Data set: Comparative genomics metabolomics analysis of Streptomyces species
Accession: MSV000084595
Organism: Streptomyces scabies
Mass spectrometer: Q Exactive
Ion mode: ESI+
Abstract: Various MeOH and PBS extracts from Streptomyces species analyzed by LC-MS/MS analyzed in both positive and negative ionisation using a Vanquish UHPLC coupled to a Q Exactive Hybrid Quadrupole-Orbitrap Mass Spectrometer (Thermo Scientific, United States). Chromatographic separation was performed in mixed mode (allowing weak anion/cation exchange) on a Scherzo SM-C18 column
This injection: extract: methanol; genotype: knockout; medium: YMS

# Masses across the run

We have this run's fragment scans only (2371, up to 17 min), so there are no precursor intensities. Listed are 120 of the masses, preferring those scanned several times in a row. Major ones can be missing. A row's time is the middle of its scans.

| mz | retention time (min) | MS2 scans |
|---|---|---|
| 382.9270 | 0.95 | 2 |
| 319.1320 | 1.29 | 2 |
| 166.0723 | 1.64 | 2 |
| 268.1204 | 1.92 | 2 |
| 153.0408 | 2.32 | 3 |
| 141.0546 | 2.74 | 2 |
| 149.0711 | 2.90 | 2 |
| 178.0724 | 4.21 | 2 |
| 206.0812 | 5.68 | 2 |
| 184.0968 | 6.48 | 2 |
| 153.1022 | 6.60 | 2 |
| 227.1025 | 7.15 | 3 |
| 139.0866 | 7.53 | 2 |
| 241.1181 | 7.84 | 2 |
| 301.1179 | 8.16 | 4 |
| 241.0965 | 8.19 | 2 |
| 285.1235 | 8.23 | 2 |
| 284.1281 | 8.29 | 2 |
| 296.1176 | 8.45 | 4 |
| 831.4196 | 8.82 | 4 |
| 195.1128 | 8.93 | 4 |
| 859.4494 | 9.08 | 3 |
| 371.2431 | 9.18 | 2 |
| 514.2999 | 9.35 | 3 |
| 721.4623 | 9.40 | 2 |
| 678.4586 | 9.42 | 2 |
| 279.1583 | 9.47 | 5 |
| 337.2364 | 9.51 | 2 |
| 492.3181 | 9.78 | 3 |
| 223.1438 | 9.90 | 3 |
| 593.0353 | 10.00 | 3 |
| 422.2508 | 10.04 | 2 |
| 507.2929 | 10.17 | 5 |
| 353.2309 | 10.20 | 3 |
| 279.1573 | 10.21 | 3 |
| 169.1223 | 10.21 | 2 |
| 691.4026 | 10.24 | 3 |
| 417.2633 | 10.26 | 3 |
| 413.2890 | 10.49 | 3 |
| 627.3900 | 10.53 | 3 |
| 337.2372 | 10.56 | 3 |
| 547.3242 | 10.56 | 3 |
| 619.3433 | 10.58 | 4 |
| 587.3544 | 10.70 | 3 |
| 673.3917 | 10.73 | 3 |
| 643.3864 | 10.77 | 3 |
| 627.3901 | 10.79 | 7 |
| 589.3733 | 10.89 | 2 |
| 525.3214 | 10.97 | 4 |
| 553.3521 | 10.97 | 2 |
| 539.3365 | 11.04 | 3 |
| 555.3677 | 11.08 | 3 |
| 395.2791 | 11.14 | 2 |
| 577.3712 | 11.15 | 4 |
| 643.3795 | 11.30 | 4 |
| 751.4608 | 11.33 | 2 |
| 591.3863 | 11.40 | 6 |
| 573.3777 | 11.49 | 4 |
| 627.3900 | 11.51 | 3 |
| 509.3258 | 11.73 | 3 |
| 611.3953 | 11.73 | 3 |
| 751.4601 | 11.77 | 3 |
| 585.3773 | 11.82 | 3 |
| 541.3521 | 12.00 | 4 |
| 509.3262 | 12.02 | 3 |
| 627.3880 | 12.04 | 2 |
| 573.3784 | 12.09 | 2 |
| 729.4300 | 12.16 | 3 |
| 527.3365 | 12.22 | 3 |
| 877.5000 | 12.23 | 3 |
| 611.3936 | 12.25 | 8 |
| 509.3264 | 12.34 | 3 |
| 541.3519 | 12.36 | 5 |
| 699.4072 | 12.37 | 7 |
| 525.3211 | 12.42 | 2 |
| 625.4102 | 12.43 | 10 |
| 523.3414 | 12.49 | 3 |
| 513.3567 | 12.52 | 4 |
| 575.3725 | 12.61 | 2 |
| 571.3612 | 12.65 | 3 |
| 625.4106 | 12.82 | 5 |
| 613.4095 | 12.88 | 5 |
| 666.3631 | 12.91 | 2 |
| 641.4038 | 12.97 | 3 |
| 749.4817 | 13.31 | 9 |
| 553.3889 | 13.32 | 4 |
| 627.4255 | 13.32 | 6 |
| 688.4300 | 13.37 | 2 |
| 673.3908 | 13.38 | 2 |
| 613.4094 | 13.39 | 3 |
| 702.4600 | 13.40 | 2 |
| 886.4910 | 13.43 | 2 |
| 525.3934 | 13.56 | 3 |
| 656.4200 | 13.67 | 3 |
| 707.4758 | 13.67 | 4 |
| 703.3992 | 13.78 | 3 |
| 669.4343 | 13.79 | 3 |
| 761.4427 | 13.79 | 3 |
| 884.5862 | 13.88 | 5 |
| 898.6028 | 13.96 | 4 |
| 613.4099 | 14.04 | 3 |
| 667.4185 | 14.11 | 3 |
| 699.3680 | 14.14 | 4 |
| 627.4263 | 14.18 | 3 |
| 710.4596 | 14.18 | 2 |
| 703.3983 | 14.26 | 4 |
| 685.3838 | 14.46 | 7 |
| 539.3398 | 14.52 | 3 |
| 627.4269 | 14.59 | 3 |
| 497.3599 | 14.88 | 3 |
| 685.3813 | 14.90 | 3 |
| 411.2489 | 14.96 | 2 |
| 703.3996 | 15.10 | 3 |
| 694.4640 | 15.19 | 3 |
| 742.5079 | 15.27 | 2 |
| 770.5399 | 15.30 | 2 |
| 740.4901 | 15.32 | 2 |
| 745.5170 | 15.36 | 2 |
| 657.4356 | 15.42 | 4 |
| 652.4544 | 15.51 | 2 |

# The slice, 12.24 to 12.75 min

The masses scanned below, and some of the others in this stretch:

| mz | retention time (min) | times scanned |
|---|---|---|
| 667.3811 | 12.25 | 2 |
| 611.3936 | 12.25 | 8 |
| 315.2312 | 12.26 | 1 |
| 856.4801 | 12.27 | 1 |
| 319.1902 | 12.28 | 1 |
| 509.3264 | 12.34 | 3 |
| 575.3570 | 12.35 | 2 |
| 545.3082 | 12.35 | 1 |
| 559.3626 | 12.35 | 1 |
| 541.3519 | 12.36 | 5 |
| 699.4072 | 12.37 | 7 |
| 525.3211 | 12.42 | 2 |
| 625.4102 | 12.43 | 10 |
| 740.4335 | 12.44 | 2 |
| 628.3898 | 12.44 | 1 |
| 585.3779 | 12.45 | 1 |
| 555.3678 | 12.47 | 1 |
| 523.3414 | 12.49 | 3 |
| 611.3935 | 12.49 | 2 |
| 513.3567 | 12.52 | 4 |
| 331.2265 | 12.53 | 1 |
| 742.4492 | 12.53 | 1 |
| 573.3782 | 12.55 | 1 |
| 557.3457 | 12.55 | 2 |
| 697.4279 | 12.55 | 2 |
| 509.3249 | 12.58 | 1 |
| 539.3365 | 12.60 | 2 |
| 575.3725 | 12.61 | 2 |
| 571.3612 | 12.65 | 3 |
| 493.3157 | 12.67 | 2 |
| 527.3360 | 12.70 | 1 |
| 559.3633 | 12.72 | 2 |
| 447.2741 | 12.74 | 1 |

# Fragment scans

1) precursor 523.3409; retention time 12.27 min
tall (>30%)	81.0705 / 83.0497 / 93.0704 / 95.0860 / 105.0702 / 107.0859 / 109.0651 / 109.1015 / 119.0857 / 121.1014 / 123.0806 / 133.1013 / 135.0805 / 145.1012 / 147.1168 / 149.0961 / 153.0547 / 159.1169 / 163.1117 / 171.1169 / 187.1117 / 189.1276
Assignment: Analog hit: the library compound | C#CCOC(=O)C1(C)CCC2(C)CCC3(C)C(=C2C1)CC(=O)C1C2(C)CCC(OC(C)=O)C(C)(C)C2CCC13C | [M+H]+ | delta -28.0313 | -C2H4. Likely C33H46O5, observed as [M+H]+. The formula is firmer than the structure.
Annotated peaks:
81.0705 = C6H9+
83.0497 = C5H7O+
93.0704 = C7H9+
95.0860 = C7H11+
105.0702 = C8H9+
107.0859 = C8H11+
109.0651 = C7H9O+
109.1015 = C8H13+
119.0857 = C9H11+
121.1014 = C9H13+
123.0806 = C8H11O+
133.1013 = C10H13+
135.0805 = C9H11O+
145.1012 = C11H13+
147.1168 = C11H15+
149.0961 = C10H13O+
159.1169 = C12H15+
171.1169 = C13H15+
187.1117 = C13H15O+
189.1276 = C13H17O+

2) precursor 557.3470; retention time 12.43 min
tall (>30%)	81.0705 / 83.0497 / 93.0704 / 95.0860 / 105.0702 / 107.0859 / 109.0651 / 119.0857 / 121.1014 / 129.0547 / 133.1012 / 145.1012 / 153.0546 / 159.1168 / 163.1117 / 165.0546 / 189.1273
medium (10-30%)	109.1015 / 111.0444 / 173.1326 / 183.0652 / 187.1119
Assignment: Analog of Enoxolone (CC1(C(=O)O)CCC2(C)CCC3(C)C(=C2C1)CC(=O)C1C2(C)CCC(O)C(C)(C)C2CCC13C); mass difference +86.0004, +C3H2O3. So [M+H]+ of C33H48O7. Treat the relationship as a lead only.
Annotated peaks:
81.0705 = C6H9+
83.0497 = C5H7O+
93.0704 = C7H9+
95.0860 = C7H11+
105.0702 = C8H9+
107.0859 = C8H11+
109.0651 = C7H9O+
109.1015 = C8H13+
119.0857 = C9H11+
121.1014 = C9H13+
133.1012 = C10H13+
145.1012 = C11H13+
153.0546 = C8H9O3+
159.1168 = C12H15+
165.0546 = C9H9O3+
173.1326 = C13H17+
183.0652 = C9H11O4+

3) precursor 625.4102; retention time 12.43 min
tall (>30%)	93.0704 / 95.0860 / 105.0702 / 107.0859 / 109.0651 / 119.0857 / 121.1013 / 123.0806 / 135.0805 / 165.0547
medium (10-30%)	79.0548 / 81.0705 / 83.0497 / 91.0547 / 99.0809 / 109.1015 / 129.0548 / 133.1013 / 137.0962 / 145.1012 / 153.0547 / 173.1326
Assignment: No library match. Tentative formulas, best first: C38H57O7+ 0.80. Top candidate: [M+H]+ of C38H56O7. Under C38H57O7+: assigned ions: 173.1326 C13H17+, 165.0547 C9H9O3+, 153.0547 C8H9O3+, 145.1012 C11H13+, 137.0962 C9H13O+, 135.0805 C9H11O+, 133.1013 C10H13+, 129.0548 C6H9O3+, 123.0806 C8H11O+, 121.1013 C9H13+, 119.0857 C9H11+, 109.1015 C8H13+, 109.0651 C7H9O+, 107.0859 C8H11+, 105.0702 C8H9+, 99.0809 C6H11O+, 95.0860 C7H11+, 93.0704 C7H9+, 91.0547 C7H7+, 83.0497 C5H7O+, 81.0705 C6H9+, 79.0548 C6H7+.

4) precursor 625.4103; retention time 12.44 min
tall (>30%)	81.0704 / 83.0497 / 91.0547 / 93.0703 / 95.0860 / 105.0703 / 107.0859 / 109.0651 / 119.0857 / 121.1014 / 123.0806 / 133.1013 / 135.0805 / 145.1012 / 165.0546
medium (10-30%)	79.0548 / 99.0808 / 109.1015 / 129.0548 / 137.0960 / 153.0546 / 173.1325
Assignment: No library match. Tentative formulas, best first: C38H57O7+ 0.75. Top candidate: [M+H]+ of C38H56O7. Under C38H57O7+: assigned ions: 173.1325 C13H17+, 165.0546 C9H9O3+, 153.0546 C8H9O3+, 145.1012 C11H13+, 137.0960 C9H13O+, 135.0805 C9H11O+, 133.1013 C10H13+, 129.0548 C6H9O3+, 123.0806 C8H11O+, 121.1014 C9H13+, 119.0857 C9H11+, 109.1015 C8H13+, 109.0651 C7H9O+, 107.0859 C8H11+, 105.0703 C8H9+, 99.0808 C6H11O+, 95.0860 C7H11+, 93.0703 C7H9+, 91.0547 C7H7+, 83.0497 C5H7O+, 81.0704 C6H9+, 79.0548 C6H7+.

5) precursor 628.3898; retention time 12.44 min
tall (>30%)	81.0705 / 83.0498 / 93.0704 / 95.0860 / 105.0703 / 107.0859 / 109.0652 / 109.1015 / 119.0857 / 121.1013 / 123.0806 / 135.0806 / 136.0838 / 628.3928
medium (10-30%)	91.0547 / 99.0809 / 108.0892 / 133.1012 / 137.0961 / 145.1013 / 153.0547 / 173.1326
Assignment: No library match. Tentative formulas, best first: C29H58NO13+ 0.48. Low-mass fragments fit 173.1326 C13H17+, 153.0547 C8H9O3+, 145.1013 C11H13+, 137.0961 C9H13O+, 135.0806 C9H11O+, 133.1012 C10H13+, 123.0806 C8H11O+, 121.1013 C9H13+, 119.0857 C9H11+, 109.1015 C8H13+, 109.0652 C7H9O+, 107.0859 C8H11+, 105.0703 C8H9+, 99.0809 C6H11O+, 95.0860 C7H11+, 93.0704 C7H9+, 91.0547 C7H7+, 83.0498 C5H7O+.

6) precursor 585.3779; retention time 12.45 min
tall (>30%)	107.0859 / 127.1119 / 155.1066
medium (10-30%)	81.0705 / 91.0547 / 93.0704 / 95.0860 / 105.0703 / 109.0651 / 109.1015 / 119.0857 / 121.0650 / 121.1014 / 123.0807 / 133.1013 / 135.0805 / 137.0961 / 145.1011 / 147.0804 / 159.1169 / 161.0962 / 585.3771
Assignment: Composition C35H53O7+; not identified further. Estimated probability 0.99.
Annotated peaks:
81.0705 = C6H9+
91.0547 = C7H7+
93.0704 = C7H9+
95.0860 = C7H11+
105.0703 = C8H9+
107.0859 = C8H11+
109.0651 = C7H9O+
109.1015 = C8H13+
119.0857 = C9H11+
121.0650 = C8H9O+
121.1014 = C9H13+
123.0807 = C8H11O+
127.1119 = C8H15O+
133.1013 = C10H13+
135.0805 = C9H11O+
137.0961 = C9H13O+
145.1011 = C11H13+
147.0804 = C10H11O+
155.1066 = C9H15O2+
159.1169 = C12H15+
161.0962 = C11H13O+
585.3771 = C35H53O7+ (precursor)

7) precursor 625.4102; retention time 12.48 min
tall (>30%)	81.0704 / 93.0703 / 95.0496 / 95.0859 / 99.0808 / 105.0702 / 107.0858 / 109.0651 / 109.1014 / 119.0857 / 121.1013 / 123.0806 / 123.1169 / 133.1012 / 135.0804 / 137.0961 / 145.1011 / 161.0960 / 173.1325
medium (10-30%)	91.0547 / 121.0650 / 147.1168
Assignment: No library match. Tentative formulas, best first: C38H57O7+ 0.80. Top candidate: [M+H]+ of C38H56O7. Under C38H57O7+: assigned ions: 173.1325 C13H17+, 161.0960 C11H13O+, 147.1168 C11H15+, 145.1011 C11H13+, 137.0961 C9H13O+, 135.0804 C9H11O+, 133.1012 C10H13+, 123.1169 C9H15+, 123.0806 C8H11O+, 121.1013 C9H13+, 121.0650 C8H9O+, 119.0857 C9H11+, 109.1014 C8H13+, 109.0651 C7H9O+, 107.0858 C8H11+, 105.0702 C8H9+, 99.0808 C6H11O+, 95.0859 C7H11+, 95.0496 C6H7O+, 93.0703 C7H9+, 91.0547 C7H7+, 81.0704 C6H9+.

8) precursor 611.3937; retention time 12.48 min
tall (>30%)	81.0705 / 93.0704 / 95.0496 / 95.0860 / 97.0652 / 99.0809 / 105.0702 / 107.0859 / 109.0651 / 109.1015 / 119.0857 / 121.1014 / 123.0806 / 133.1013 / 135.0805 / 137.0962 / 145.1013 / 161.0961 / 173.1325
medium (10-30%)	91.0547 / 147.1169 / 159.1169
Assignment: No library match. Tentative formulas, best first: C37H55O7+ 0.75. Top candidate: [M+H]+ of C37H54O7. Under C37H55O7+: assigned product ions: 173.1325 C13H17+, 161.0961 C11H13O+, 159.1169 C12H15+, 147.1169 C11H15+, 145.1013 C11H13+, 137.0962 C9H13O+, 135.0805 C9H11O+, 133.1013 C10H13+, 123.0806 C8H11O+, 121.1014 C9H13+, 119.0857 C9H11+, 109.1015 C8H13+, 109.0651 C7H9O+, 107.0859 C8H11+, 105.0702 C8H9+, 99.0809 C6H11O+, 97.0652 C6H9O+, 95.0860 C7H11+, 95.0496 C6H7O+, 93.0704 C7H9+, 91.0547 C7H7+, 81.0705 C6H9+.

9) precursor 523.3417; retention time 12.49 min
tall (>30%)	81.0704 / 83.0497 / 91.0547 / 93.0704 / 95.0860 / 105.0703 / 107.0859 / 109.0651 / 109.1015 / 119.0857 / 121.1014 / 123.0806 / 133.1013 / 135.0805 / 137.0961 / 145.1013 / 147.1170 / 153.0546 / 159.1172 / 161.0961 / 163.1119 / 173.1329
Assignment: Tentative composition C33H47O5+. Estimated probability 0.78.
Annotated peaks:
81.0704 = C6H9+
83.0497 = C5H7O+
91.0547 = C7H7+
93.0704 = C7H9+
95.0860 = C7H11+
105.0703 = C8H9+
107.0859 = C8H11+
109.0651 = C7H9O+
109.1015 = C8H13+
119.0857 = C9H11+
121.1014 = C9H13+
123.0806 = C8H11O+
133.1013 = C10H13+
135.0805 = C9H11O+
137.0961 = C9H13O+
145.1013 = C11H13+
147.1170 = C11H15+
153.0546 = C8H9O3+
159.1172 = C12H15+
161.0961 = C11H13O+
163.1119 = C11H15O+
173.1329 = C13H17+

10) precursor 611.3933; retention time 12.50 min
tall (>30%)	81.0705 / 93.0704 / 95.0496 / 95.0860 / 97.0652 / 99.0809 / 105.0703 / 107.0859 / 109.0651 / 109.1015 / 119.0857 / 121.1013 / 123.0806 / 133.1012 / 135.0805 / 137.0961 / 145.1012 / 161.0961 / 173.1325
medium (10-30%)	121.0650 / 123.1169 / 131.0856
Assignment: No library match. Tentative formulas, best first: C37H55O7+ 0.42. Low-mass fragments fit 173.1325 C13H17+, 161.0961 C11H13O+, 145.1012 C11H13+, 137.0961 C9H13O+, 135.0805 C9H11O+, 133.1012 C10H13+, 131.0856 C10H11+, 123.1169 C9H15+, 123.0806 C8H11O+, 121.1013 C9H13+, 121.0650 C8H9O+, 119.0857 C9H11+, 109.1015 C8H13+, 109.0651 C7H9O+, 107.0859 C8H11+, 105.0703 C8H9+, 99.0809 C6H11O+, 97.0652 C6H9O+, 95.0860 C7H11+, 95.0496 C6H7O+, 93.0704 C7H9+, 81.0705 C6H9+.

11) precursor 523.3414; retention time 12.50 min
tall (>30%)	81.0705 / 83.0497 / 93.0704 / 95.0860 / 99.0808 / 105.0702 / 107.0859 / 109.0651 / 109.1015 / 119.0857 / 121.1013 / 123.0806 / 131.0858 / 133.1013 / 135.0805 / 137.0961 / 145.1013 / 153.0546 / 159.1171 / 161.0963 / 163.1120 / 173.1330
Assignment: Tentative composition C33H47O5+. Estimated probability 0.78.
Annotated peaks:
81.0705 = C6H9+
83.0497 = C5H7O+
93.0704 = C7H9+
95.0860 = C7H11+
99.0808 = C6H11O+
105.0702 = C8H9+
107.0859 = C8H11+
109.0651 = C7H9O+
109.1015 = C8H13+
119.0857 = C9H11+
121.1013 = C9H13+
123.0806 = C8H11O+
131.0858 = C10H11+
133.1013 = C10H13+
135.0805 = C9H11O+
137.0961 = C9H13O+
145.1013 = C11H13+
153.0546 = C8H9O3+
159.1171 = C12H15+
161.0963 = C11H13O+
163.1120 = C11H15O+
173.1330 = C13H17+

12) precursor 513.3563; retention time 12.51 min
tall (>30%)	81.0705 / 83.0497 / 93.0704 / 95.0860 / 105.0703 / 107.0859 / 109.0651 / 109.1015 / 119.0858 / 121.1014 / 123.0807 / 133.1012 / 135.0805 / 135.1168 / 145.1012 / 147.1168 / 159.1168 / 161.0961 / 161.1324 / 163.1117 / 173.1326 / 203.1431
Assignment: Composition C32H49O5+; not identified further. Estimated probability 0.98. Class: Prenol lipids.
Annotated peaks:
81.0705 = C6H9+
83.0497 = C5H7O+
93.0704 = C7H9+
95.0860 = C7H11+
105.0703 = C8H9+
107.0859 = C8H11+
109.0651 = C7H9O+
109.1015 = C8H13+
119.0858 = C9H11+
121.1014 = C9H13+
123.0807 = C8H11O+
133.1012 = C10H13+
135.0805 = C9H11O+
135.1168 = C10H15+
145.1012 = C11H13+
147.1168 = C11H15+
159.1168 = C12H15+
161.0961 = C11H13O+
161.1324 = C12H17+
163.1117 = C11H15O+
173.1326 = C13H17+
203.1431 = C14H19O+

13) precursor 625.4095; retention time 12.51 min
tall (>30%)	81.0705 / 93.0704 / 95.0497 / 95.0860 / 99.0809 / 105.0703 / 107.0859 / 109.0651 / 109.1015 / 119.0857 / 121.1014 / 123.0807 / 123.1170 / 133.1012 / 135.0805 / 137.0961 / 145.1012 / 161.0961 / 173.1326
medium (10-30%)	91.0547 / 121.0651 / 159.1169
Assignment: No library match. Tentative formulas, best first: C38H57O7+ 0.81. Top candidate: [M+H]+ of C38H56O7. Under C38H57O7+: fragment formulas: 173.1326 C13H17+, 161.0961 C11H13O+, 159.1169 C12H15+, 145.1012 C11H13+, 137.0961 C9H13O+, 135.0805 C9H11O+, 133.1012 C10H13+, 123.1170 C9H15+, 123.0807 C8H11O+, 121.1014 C9H13+, 121.0651 C8H9O+, 119.0857 C9H11+, 109.1015 C8H13+, 109.0651 C7H9O+, 107.0859 C8H11+, 105.0703 C8H9+, 99.0809 C6H11O+, 95.0860 C7H11+, 95.0497 C6H7O+, 93.0704 C7H9+, 91.0547 C7H7+, 81.0705 C6H9+.

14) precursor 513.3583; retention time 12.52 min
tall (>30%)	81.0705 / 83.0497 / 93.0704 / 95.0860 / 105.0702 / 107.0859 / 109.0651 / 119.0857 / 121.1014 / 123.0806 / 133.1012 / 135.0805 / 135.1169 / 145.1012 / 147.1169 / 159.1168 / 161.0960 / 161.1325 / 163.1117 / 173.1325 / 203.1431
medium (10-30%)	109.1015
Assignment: Composition C32H49O5+; not identified further. Estimated probability 0.98.
Annotated peaks:
81.0705 = C6H9+
83.0497 = C5H7O+
93.0704 = C7H9+
95.0860 = C7H11+
105.0702 = C8H9+
107.0859 = C8H11+
109.0651 = C7H9O+
109.1015 = C8H13+
119.0857 = C9H11+
121.1014 = C9H13+
123.0806 = C8H11O+
133.1012 = C10H13+
135.0805 = C9H11O+
135.1169 = C10H15+
145.1012 = C11H13+
147.1169 = C11H15+
159.1168 = C12H15+
161.0960 = C11H13O+
161.1325 = C12H17+
163.1117 = C11H15O+
173.1325 = C13H17+
203.1431 = C14H19O+

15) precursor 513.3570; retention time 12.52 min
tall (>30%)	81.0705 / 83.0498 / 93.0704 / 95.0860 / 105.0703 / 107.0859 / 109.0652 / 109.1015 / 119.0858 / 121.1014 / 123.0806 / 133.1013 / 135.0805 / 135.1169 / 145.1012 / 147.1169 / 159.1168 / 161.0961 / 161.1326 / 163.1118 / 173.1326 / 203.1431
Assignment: Composition C32H49O5+; not identified further. Estimated probability 0.98.
Annotated peaks:
81.0705 = C6H9+
83.0498 = C5H7O+
93.0704 = C7H9+
95.0860 = C7H11+
105.0703 = C8H9+
107.0859 = C8H11+
109.0652 = C7H9O+
109.1015 = C8H13+
119.0858 = C9H11+
121.1014 = C9H13+
123.0806 = C8H11O+
133.1013 = C10H13+
135.0805 = C9H11O+
135.1169 = C10H15+
145.1012 = C11H13+
147.1169 = C11H15+
159.1168 = C12H15+
161.0961 = C11H13O+
161.1326 = C12H17+
163.1118 = C11H15O+
173.1326 = C13H17+
203.1431 = C14H19O+

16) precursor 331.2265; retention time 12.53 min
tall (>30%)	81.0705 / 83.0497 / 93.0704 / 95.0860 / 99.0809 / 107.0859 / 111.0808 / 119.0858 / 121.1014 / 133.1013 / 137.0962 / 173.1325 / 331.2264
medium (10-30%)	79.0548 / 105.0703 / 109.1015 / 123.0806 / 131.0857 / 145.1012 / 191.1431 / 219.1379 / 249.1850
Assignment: Likely formula C21H30O3 ([M+H]+, ion C21H31O3+). Estimated probability 0.72.
Annotated peaks:
79.0548 = C6H7+
81.0705 = C6H9+
83.0497 = C5H7O+
93.0704 = C7H9+
95.0860 = C7H11+
99.0809 = C6H11O+
105.0703 = C8H9+
107.0859 = C8H11+
109.1015 = C8H13+
111.0808 = C7H11O+
119.0858 = C9H11+
121.1014 = C9H13+
123.0806 = C8H11O+
131.0857 = C10H11+
133.1013 = C10H13+
137.0962 = C9H13O+
145.1012 = C11H13+
173.1325 = C13H17+
191.1431 = C13H19O+
219.1379 = C14H19O2+
249.1850 = C16H25O2+ loss of C5H6O
331.2264 = C21H31O3+ (precursor)

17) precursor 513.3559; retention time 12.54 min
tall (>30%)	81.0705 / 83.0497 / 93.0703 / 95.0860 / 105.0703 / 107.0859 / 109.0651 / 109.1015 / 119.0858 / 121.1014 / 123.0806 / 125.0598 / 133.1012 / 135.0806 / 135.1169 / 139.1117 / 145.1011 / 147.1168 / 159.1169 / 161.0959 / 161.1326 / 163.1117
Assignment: Composition C32H49O5+; not identified further. Estimated probability 0.98.
Annotated peaks:
81.0705 = C6H9+
83.0497 = C5H7O+
93.0703 = C7H9+
95.0860 = C7H11+
105.0703 = C8H9+
107.0859 = C8H11+
109.0651 = C7H9O+
109.1015 = C8H13+
119.0858 = C9H11+
121.1014 = C9H13+
123.0806 = C8H11O+
125.0598 = C7H9O2+
133.1012 = C10H13+
135.0806 = C9H11O+
135.1169 = C10H15+
139.1117 = C9H15O+
145.1011 = C11H13+
147.1168 = C11H15+
159.1169 = C12H15+
161.0959 = C11H13O+
161.1326 = C12H17+
163.1117 = C11H15O+

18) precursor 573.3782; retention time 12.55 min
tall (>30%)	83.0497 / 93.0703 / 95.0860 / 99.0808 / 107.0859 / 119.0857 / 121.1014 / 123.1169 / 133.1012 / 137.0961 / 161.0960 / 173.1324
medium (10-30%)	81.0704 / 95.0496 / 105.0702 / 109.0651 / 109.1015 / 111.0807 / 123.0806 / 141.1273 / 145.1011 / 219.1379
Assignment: Level 3: related to the [M+H]+ ion of carbenoxolone, CC1(C(=O)O)CCC2(C)CCC3(C)C(=CC(=O)C4C5(C)CCC(OC(=O)CCC(=O)O)C(C)(C)C5CCC43C)C2C1, with +H2 (+2.0157 Da). Likely C34H52O7, observed as [M+H]+. Treat the relationship as a lead only.
Annotated peaks:
81.0704 = C6H9+
83.0497 = C5H7O+
93.0703 = C7H9+
95.0496 = C6H7O+
95.0860 = C7H11+
105.0702 = C8H9+
107.0859 = C8H11+
109.0651 = C7H9O+
109.1015 = C8H13+
111.0807 = C7H11O+
119.0857 = C9H11+
121.1014 = C9H13+
123.0806 = C8H11O+
123.1169 = C9H15+
133.1012 = C10H13+
137.0961 = C9H13O+
141.1273 = C9H17O+
145.1011 = C11H13+
161.0960 = C11H13O+
173.1324 = C13H17+

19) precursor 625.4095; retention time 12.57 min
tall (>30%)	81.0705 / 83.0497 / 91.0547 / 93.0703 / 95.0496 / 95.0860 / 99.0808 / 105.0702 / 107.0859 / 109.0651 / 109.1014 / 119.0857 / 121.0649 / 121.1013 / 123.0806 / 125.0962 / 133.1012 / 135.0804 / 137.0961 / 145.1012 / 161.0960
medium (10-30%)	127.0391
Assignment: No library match. Tentative formulas, best first: C38H57O7+ 0.81. Top candidate: [M+H]+ of C38H56O7. Under C38H57O7+: fragment formulas: 161.0960 C11H13O+, 145.1012 C11H13+, 137.0961 C9H13O+, 135.0804 C9H11O+, 133.1012 C10H13+, 127.0391 C6H7O3+, 125.0962 C8H13O+, 123.0806 C8H11O+, 121.1013 C9H13+, 121.0649 C8H9O+, 119.0857 C9H11+, 109.1014 C8H13+, 109.0651 C7H9O+, 107.0859 C8H11+, 105.0702 C8H9+, 99.0808 C6H11O+, 95.0860 C7H11+, 95.0496 C6H7O+, 93.0703 C7H9+, 91.0547 C7H7+, 83.0497 C5H7O+, 81.0705 C6H9+.

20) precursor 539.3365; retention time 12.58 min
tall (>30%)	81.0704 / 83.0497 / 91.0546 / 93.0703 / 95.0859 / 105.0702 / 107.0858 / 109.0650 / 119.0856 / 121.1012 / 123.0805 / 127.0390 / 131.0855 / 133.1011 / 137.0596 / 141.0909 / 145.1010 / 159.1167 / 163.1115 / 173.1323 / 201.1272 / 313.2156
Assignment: Tentative composition C33H47O6+. Estimated probability 0.79.
Annotated peaks:
81.0704 = C6H9+
83.0497 = C5H7O+
91.0546 = C7H7+
93.0703 = C7H9+
95.0859 = C7H11+
105.0702 = C8H9+
107.0858 = C8H11+
109.0650 = C7H9O+
119.0856 = C9H11+
121.1012 = C9H13+
123.0805 = C8H11O+
127.0390 = C6H7O3+
131.0855 = C10H11+
133.1011 = C10H13+
137.0596 = C8H9O2+
141.0909 = C8H13O2+
145.1010 = C11H13+
159.1167 = C12H15+
163.1115 = C11H15O+
173.1323 = C13H17+
201.1272 = C14H17O+

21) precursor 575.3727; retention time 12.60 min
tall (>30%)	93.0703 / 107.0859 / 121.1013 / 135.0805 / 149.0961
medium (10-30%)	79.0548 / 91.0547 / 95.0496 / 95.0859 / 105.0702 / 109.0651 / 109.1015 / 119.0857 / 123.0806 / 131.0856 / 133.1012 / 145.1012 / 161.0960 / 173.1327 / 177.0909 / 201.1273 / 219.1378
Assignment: Tentative composition C37H51O5+. Estimated probability 0.79.
Annotated peaks:
79.0548 = C6H7+
91.0547 = C7H7+
93.0703 = C7H9+
95.0496 = C6H7O+
95.0859 = C7H11+
105.0702 = C8H9+
107.0859 = C8H11+
109.0651 = C7H9O+
109.1015 = C8H13+
119.0857 = C9H11+
121.1013 = C9H13+
123.0806 = C8H11O+
131.0856 = C10H11+
133.1012 = C10H13+
135.0805 = C9H11O+
145.1012 = C11H13+
149.0961 = C10H13O+
161.0960 = C11H13O+
173.1327 = C13H17+
177.0909 = C11H13O2+
201.1273 = C14H17O+
219.1378 = C14H19O2+

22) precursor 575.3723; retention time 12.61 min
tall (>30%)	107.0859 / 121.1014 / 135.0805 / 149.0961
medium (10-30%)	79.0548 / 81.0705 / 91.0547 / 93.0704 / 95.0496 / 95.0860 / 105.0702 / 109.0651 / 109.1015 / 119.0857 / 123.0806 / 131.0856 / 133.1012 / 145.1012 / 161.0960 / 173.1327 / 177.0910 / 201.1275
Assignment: Level 3: related to the [M+H]+ ion of Enoxolone, CC1(C(=O)O)CCC2(C)CCC3(C)C(=C2C1)CC(=O)C1C2(C)CCC(O)C(C)(C)C2CCC13C, with +C7H4O (+104.0262 Da). Ion C37H51O5+, neutral C37H50O5. The formula is firmer than the structure.
Annotated peaks:
79.0548 = C6H7+
81.0705 = C6H9+
91.0547 = C7H7+
93.0704 = C7H9+
95.0496 = C6H7O+
95.0860 = C7H11+
105.0702 = C8H9+
107.0859 = C8H11+
109.0651 = C7H9O+
109.1015 = C8H13+
119.0857 = C9H11+
121.1014 = C9H13+
123.0806 = C8H11O+
131.0856 = C10H11+
133.1012 = C10H13+
135.0805 = C9H11O+
145.1012 = C11H13+
149.0961 = C10H13O+
161.0960 = C11H13O+
173.1327 = C13H17+

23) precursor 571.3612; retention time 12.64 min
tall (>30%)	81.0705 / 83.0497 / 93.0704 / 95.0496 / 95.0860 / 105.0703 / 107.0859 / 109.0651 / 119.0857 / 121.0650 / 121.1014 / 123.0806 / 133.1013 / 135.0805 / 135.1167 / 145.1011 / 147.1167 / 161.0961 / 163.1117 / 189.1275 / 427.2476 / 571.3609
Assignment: Likely formula C34H50O7 ([M+H]+, ion C34H51O7+). Estimated probability 0.99.
Chance of each structure for C34H50O7 [M+H]+:
carbenoxolone, CC1(C(=O)O)CCC2(C)CCC3(C)C(=CC(=O)C4C5(C)CCC(OC(=O)CCC(=O)O)C(C)(C)C5CCC43C)C2C1: 0.11
something else: 0.89
Annotated peaks:
81.0705 = C6H9+
83.0497 = C5H7O+
93.0704 = C7H9+
95.0496 = C6H7O+
95.0860 = C7H11+
105.0703 = C8H9+
107.0859 = C8H11+
109.0651 = C7H9O+
119.0857 = C9H11+
121.0650 = C8H9O+
121.1014 = C9H13+
123.0806 = C8H11O+
133.1013 = C10H13+
135.0805 = C9H11O+
135.1167 = C10H15+
145.1011 = C11H13+
147.1167 = C11H15+
161.0961 = C11H13O+
163.1117 = C11H15O+
189.1275 = C13H17O+
427.2476 = C26H35O5+
571.3609 = C34H51O7+ (precursor)

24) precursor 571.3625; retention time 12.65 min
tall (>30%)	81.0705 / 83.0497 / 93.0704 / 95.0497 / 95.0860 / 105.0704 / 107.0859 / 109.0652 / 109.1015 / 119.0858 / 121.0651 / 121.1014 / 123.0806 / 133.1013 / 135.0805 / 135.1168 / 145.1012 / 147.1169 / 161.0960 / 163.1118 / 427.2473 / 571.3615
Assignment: Likely formula C34H50O7 ([M+H]+, ion C34H51O7+). Estimated probability 0.99.
Chance of each structure for C34H50O7 [M+H]+:
carbenoxolone, CC1(C(=O)O)CCC2(C)CCC3(C)C(=CC(=O)C4C5(C)CCC(OC(=O)CCC(=O)O)C(C)(C)C5CCC43C)C2C1: 0.11
something else: 0.89
Annotated peaks:
81.0705 = C6H9+
83.0497 = C5H7O+
93.0704 = C7H9+
95.0497 = C6H7O+
95.0860 = C7H11+
105.0704 = C8H9+
107.0859 = C8H11+
109.0652 = C7H9O+
109.1015 = C8H13+
119.0858 = C9H11+
121.0651 = C8H9O+
121.1014 = C9H13+
123.0806 = C8H11O+
133.1013 = C10H13+
135.0805 = C9H11O+
135.1168 = C10H15+
145.1012 = C11H13+
147.1169 = C11H15+
161.0960 = C11H13O+
163.1118 = C11H15O+
571.3615 = C34H51O7+ (precursor)

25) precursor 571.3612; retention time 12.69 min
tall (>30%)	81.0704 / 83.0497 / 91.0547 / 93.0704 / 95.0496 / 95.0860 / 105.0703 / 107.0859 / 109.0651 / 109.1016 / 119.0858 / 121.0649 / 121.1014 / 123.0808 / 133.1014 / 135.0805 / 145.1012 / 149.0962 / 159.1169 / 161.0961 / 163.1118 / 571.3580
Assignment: Tentative: carbenoxolone (C34H50O7, [M+H]+), CC1(C(=O)O)CCC2(C)CCC3(C)C(=CC(=O)C4C5(C)CCC(OC(=O)CCC(=O)O)C(C)(C)C5CCC43C)C2C1, or a close isomer.
Annotated peaks:
81.0704 = C6H9+
83.0497 = C5H7O+
91.0547 = C7H7+
93.0704 = C7H9+
95.0496 = C6H7O+
95.0860 = C7H11+
105.0703 = C8H9+
107.0859 = C8H11+
109.0651 = C7H9O+
109.1016 = C8H13+
119.0858 = C9H11+
121.0649 = C8H9O+
121.1014 = C9H13+
123.0808 = C8H11O+
133.1014 = C10H13+
135.0805 = C9H11O+
145.1012 = C11H13+
149.0962 = C10H13O+
159.1169 = C12H15+
161.0961 = C11H13O+
163.1118 = C11H15O+
571.3580 = C34H51O7+ (precursor)

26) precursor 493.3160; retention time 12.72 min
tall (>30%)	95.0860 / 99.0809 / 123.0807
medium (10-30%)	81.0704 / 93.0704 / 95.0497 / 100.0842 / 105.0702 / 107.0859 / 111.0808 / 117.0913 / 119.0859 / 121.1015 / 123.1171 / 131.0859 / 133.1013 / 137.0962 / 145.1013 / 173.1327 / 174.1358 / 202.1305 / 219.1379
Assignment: Tentative composition C28H45O7+. Estimated probability 0.82.
Annotated peaks:
81.0704 = C6H9+
93.0704 = C7H9+
95.0497 = C6H7O+
95.0860 = C7H11+
99.0809 = C6H11O+
105.0702 = C8H9+
107.0859 = C8H11+
111.0808 = C7H11O+
117.0913 = C6H13O2+
119.0859 = C9H11+
121.1015 = C9H13+
123.0807 = C8H11O+
123.1171 = C9H15+
131.0859 = C10H11+
133.1013 = C10H13+
137.0962 = C9H13O+
145.1013 = C11H13+
173.1327 = C13H17+
219.1379 = C14H19O2+

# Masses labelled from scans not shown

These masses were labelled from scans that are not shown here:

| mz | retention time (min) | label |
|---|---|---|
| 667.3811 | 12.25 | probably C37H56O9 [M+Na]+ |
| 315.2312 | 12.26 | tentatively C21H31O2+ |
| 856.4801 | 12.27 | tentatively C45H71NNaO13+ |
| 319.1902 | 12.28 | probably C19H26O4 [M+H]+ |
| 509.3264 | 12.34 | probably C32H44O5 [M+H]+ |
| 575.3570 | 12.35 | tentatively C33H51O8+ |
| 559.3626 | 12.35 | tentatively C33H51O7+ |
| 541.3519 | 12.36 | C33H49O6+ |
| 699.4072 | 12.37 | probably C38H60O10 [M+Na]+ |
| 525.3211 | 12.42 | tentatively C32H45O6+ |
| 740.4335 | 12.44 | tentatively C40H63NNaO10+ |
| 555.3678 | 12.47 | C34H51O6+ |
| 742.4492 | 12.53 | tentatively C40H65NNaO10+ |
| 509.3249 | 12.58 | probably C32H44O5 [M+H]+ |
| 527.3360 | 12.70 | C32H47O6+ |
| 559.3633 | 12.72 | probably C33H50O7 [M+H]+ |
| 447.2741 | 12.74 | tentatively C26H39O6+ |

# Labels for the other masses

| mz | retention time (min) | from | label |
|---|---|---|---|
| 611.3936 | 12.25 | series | probably an ethoxylated polymer, in a series with steps of C2H4O |
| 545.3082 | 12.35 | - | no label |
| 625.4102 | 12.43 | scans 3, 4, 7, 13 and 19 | no label |
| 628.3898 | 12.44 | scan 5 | no label |
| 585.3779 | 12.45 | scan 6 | C35H53O7+ |
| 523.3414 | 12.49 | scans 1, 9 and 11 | probably C33H46O5 [M+H]+, in a PEG-type series, so probably a contaminant |
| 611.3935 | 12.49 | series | probably an ethoxylated polymer, in a series with steps of C2H4O |
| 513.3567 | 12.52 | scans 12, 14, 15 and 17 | C32H49O5+ |
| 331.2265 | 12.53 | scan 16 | probably C21H30O3 [M+H]+ |
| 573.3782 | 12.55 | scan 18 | probably C34H52O7 [M+H]+ |
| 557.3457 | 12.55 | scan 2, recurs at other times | probably C33H48O7 [M+H]+ (perhaps background, or a peak's tail) |
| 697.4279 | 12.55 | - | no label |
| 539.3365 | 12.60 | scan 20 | tentatively C33H47O6+ |
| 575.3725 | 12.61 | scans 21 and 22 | probably C37H50O5 [M+H]+ |
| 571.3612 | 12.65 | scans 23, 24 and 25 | tentatively carbenoxolone or an isomer, C34H50O7 [M+H]+ |
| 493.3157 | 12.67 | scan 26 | tentatively C28H45O7+ |